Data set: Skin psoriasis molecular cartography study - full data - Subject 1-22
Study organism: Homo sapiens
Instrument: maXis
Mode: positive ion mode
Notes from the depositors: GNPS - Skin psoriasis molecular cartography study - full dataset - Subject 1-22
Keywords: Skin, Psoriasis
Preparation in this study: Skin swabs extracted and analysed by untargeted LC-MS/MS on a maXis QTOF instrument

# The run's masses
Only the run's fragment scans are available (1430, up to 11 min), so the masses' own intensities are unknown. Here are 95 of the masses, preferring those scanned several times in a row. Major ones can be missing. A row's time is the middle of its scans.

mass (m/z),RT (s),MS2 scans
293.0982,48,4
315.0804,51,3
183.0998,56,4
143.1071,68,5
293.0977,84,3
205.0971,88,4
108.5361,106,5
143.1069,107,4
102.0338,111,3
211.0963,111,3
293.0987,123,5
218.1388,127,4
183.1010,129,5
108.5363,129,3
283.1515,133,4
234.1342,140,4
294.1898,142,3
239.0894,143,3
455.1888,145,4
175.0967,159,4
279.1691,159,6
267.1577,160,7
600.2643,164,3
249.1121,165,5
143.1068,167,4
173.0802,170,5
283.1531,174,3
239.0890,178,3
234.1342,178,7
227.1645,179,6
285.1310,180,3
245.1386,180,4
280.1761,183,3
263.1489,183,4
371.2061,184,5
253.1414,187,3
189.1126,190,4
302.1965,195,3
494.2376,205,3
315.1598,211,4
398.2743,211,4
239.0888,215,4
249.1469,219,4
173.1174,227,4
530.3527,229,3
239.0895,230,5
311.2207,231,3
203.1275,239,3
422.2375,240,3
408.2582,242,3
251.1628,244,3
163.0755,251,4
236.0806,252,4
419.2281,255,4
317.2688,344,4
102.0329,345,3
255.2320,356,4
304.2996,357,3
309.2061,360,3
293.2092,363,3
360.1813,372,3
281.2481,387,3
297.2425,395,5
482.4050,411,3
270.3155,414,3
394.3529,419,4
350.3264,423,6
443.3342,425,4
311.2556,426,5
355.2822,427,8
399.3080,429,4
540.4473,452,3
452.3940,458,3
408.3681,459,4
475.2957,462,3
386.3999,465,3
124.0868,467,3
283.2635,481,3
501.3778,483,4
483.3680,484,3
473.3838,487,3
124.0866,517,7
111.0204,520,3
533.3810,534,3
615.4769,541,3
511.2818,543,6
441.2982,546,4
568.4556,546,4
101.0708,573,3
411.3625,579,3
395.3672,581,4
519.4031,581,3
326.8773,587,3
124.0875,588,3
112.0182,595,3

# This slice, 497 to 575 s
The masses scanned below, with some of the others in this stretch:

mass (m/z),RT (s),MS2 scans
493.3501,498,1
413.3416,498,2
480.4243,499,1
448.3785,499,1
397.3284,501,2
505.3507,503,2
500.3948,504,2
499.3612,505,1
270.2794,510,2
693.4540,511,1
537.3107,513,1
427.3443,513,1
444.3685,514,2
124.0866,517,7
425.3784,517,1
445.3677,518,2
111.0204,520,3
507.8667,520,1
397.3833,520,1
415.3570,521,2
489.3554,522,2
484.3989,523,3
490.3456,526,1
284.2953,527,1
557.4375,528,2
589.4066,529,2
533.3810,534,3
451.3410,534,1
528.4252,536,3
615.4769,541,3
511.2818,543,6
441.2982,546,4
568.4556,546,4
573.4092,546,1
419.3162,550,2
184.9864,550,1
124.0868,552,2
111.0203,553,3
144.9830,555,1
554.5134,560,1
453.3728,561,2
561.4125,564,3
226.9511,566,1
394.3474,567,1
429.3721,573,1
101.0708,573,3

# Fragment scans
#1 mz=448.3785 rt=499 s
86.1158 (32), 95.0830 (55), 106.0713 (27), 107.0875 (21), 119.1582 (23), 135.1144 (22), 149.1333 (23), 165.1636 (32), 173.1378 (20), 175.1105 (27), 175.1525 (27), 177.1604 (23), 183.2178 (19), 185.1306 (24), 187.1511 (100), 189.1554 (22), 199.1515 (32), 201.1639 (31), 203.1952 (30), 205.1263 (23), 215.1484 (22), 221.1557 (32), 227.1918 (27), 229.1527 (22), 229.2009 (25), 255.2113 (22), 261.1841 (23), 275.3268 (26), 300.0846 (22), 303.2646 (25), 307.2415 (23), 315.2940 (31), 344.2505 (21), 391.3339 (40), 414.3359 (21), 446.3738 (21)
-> Ion formula probably C28H50NO3+. Some main peaks are unassigned, so the spectrum may be mixed.

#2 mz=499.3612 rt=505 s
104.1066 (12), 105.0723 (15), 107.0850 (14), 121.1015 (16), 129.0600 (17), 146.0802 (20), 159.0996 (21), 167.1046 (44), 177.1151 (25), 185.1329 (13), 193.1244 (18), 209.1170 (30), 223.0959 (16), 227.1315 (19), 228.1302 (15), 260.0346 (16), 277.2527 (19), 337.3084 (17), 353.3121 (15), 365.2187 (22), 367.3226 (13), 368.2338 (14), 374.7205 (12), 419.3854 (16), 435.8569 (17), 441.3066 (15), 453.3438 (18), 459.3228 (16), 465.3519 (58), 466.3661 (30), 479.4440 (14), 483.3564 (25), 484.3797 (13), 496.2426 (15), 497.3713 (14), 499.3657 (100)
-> Neutral losses: C6H10O5 to 337.3084. Fragments with one fitting formula: 146.0802 C6H12NO3+, 121.1015 C9H13+, 107.0850 C8H11+, 104.1066 C5H14NO+. Commonly read as 104.1066 (choline), though other structures fit.

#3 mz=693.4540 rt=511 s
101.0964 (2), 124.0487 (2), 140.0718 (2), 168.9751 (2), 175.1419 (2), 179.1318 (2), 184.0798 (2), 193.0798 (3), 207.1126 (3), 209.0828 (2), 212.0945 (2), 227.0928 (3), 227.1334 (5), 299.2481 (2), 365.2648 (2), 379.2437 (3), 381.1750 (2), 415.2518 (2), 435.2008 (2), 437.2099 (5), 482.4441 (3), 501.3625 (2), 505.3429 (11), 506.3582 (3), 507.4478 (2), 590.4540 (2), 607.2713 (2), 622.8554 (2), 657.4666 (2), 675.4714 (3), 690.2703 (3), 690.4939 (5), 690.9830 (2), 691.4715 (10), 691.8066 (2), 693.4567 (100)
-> The ion is C37H66NaO10+. This ion alone may not settle the call.

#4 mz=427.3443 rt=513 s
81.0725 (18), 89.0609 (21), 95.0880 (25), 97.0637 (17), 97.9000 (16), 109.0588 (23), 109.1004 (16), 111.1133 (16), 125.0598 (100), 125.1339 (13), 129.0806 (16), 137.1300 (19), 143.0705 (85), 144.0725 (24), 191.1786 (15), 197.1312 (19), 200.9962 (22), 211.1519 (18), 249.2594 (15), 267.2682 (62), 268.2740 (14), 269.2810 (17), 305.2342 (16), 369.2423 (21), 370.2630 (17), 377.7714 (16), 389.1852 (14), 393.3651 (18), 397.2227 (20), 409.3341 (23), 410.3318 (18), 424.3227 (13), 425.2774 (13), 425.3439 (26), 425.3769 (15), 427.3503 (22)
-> Ion formula probably C25H47O5+. A better scan would help confirm this.

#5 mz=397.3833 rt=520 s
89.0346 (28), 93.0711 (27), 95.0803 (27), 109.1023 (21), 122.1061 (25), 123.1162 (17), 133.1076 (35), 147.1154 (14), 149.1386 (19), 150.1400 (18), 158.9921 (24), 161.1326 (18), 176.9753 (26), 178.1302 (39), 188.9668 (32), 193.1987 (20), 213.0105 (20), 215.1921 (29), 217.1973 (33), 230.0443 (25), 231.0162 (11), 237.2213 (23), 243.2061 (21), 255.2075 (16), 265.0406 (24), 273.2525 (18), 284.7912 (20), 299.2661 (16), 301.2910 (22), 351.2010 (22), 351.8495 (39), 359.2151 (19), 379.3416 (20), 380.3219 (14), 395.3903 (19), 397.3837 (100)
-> Fragments with one fitting formula: 161.1326 C12H17+, 149.1386 C5H17N4O+, 109.1023 C8H13+.

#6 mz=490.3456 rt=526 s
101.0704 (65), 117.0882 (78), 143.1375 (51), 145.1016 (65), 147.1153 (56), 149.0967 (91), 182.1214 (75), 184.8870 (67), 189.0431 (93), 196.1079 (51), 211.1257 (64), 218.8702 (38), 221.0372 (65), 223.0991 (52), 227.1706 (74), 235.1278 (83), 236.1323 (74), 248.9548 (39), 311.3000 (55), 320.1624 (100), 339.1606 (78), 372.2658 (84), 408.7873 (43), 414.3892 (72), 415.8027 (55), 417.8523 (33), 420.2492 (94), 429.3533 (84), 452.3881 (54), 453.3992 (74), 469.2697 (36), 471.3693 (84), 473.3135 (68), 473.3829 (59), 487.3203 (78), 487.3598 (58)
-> Fragments with one fitting formula: 149.0967 C10H13O+, 145.1016 C11H13+, 101.0704 C4H9N2O+.

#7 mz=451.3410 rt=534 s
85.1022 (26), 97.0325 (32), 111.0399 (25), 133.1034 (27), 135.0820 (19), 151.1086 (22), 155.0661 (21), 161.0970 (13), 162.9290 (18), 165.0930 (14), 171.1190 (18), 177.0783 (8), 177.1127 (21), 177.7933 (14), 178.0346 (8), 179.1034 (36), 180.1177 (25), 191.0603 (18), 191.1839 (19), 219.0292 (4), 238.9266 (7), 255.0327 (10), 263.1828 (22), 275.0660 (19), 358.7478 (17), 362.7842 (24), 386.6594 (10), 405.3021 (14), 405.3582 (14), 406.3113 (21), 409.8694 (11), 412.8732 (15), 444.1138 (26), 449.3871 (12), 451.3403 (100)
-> Ion formula probably C27H47O5+. Some main peaks are unassigned, so the spectrum may be mixed.

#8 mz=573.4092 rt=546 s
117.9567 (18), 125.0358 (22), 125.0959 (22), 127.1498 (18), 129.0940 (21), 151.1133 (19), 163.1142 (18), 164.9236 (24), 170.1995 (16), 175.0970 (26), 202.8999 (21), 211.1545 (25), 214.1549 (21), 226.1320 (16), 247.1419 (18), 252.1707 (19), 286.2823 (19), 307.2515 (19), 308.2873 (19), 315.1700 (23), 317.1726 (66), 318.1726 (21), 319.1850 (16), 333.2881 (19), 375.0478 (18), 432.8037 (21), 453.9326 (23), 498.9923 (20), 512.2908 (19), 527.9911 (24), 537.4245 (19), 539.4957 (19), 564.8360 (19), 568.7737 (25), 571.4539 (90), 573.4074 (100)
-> Ion formula probably C33H58NaO6+. A better scan would help confirm this. Some main peaks are unassigned, so the spectrum may be mixed.

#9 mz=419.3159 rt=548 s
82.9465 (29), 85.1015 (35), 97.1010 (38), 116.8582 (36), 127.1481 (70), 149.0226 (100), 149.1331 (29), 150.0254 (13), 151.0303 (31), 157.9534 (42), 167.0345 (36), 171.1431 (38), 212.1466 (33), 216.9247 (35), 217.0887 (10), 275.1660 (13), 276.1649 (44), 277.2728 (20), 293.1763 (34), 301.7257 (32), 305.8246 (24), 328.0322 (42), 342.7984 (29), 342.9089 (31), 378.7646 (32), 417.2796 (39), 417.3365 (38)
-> Likely formula C26H42O4 ([M+H]+, ion C26H43O4+). Some main peaks are unassigned, so the spectrum may be mixed.

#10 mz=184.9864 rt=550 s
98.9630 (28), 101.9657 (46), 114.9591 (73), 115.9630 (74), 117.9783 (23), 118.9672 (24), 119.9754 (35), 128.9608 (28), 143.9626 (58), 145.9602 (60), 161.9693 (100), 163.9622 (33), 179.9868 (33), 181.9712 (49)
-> Likely inorganic or metal-containing ion. A better scan would help confirm this. Estimated probability 0.71.

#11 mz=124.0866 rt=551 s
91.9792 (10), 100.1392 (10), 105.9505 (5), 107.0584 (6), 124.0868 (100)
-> Likely formula C6H9N3 ([M+H]+, ion C6H10N3+).

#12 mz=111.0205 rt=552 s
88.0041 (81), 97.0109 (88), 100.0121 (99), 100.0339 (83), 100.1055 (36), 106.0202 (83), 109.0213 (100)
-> Ion formula probably C2H8O3P+. A better scan would help confirm this. Some main peaks are unassigned, so the spectrum may be mixed.

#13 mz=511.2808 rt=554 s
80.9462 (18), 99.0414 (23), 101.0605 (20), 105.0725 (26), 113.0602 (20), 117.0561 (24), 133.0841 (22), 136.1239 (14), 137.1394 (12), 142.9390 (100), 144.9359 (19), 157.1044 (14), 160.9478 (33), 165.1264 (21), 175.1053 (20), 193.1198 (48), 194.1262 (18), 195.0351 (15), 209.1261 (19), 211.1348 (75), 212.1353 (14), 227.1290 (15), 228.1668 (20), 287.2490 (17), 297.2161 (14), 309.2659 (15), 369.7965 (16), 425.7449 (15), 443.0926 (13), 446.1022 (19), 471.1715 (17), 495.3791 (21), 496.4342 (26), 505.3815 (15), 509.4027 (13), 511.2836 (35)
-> Fragments with one fitting formula: 113.0602 C6H9O2+, 101.0605 C5H9O2+.

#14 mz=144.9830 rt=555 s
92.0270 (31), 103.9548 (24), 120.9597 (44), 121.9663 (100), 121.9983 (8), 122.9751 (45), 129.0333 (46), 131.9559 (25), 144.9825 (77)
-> Ion formula probably C5H2N2NaS+. Some main peaks are unassigned, so the spectrum may be mixed.

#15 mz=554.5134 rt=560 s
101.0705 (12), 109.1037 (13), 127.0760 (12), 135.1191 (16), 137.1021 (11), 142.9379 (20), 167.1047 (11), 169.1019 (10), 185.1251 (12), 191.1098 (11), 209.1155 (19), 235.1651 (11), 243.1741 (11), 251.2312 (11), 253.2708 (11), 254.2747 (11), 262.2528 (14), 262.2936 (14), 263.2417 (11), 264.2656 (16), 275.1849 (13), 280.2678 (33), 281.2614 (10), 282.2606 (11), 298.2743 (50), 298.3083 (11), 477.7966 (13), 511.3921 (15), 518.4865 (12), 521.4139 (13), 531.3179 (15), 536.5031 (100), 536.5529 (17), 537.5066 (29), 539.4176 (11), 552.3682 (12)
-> Likely formula C34H67NO4 ([M+H]+, ion C34H68NO4+). Some main peaks are unassigned, so the spectrum may be mixed.

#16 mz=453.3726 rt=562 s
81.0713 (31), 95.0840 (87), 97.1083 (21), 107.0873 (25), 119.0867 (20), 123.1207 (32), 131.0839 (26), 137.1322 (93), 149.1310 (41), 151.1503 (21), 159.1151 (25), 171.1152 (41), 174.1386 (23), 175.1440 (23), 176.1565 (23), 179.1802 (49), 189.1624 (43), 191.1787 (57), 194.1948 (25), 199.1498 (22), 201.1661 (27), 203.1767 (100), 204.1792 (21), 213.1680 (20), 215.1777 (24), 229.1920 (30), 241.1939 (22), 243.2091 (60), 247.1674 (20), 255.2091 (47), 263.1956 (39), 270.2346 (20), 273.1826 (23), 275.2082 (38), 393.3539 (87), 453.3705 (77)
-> Ion formula probably C31H49O2+. A better scan would help confirm this.

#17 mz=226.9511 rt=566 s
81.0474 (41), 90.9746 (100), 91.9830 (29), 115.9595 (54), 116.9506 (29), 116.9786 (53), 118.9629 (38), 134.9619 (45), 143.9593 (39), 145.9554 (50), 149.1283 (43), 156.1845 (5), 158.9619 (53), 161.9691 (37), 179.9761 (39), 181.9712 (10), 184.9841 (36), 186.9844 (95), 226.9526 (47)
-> Likely salt cluster ion. A better scan would help confirm this. Estimated probability 0.78.

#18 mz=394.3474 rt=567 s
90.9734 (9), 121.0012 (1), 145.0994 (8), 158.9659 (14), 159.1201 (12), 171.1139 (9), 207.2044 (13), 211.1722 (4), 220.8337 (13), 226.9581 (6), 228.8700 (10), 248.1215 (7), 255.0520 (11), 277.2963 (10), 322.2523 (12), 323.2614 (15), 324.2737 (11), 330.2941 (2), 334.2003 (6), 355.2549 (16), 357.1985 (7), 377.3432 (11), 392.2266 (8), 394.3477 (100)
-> Ion formula probably C28H44N+. A better scan would help confirm this.

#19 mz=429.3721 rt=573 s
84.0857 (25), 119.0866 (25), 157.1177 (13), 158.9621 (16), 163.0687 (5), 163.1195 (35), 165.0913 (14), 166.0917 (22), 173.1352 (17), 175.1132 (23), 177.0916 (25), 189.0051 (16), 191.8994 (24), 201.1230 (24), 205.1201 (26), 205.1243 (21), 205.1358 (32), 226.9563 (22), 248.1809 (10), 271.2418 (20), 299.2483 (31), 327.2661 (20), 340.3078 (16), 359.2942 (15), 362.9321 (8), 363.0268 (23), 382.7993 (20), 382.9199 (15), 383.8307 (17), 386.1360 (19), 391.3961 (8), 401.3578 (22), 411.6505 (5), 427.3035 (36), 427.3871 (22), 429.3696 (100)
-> Ion formula probably C29H49O2+. Some main peaks are unassigned, so the spectrum may be mixed.

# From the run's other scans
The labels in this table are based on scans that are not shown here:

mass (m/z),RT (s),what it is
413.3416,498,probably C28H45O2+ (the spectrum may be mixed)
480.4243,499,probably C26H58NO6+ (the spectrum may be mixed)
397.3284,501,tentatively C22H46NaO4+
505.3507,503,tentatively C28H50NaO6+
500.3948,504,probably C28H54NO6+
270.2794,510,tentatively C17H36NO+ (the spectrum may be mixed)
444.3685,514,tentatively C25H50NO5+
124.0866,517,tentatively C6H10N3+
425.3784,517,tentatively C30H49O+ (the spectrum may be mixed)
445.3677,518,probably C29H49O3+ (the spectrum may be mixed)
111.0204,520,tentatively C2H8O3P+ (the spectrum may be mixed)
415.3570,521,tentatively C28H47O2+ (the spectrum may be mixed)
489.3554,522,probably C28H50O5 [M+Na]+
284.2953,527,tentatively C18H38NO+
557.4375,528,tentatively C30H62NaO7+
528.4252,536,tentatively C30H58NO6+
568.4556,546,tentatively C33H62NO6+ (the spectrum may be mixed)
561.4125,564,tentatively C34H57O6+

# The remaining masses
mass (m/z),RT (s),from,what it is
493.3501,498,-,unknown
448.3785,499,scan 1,tentatively C28H50NO3+ (the spectrum may be mixed)
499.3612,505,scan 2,unknown
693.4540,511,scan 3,probably C37H66NaO10+
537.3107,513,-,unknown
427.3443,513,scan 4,tentatively C25H47O5+
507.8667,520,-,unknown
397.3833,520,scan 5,unknown
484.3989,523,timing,probably [M+NH4]+ of the molecule that gives 489.3554 (C28H50O5)
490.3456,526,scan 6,unknown
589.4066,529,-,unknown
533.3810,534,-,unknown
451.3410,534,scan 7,tentatively C27H47O5+ (the spectrum may be mixed)
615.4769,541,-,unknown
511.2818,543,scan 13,unknown
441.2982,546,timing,probably [M+Na]+ of the molecule that gives 419.3162 (C26H42O4)
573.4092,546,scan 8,tentatively C33H58NaO6+ (the spectrum may be mixed)
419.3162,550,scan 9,probably C26H42O4 [M+H]+ (the spectrum may be mixed)
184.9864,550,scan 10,probably an inorganic or metal-containing ion
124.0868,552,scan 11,probably C6H9N3 [M+H]+
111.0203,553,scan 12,tentatively C2H8O3P+ (the spectrum may be mixed)
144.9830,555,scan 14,tentatively C5H2N2NaS+ (the spectrum may be mixed)
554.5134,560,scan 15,probably C34H67NO4 [M+H]+ (the spectrum may be mixed)
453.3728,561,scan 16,tentatively C31H49O2+
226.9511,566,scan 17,probably a salt cluster ion
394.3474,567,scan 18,tentatively C28H44N+
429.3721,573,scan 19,tentatively C29H49O2+ (the spectrum may be mixed)
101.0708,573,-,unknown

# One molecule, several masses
- At 522 s, 2 masses probably come from one molecule, C28H50O5: 489.3554 [M+Na]+ and 484.3989 [M+NH4]+.
- At 550 s, 2 masses probably come from one molecule, C26H42O4: 419.3162 [M+H]+ and 441.2982 [M+Na]+.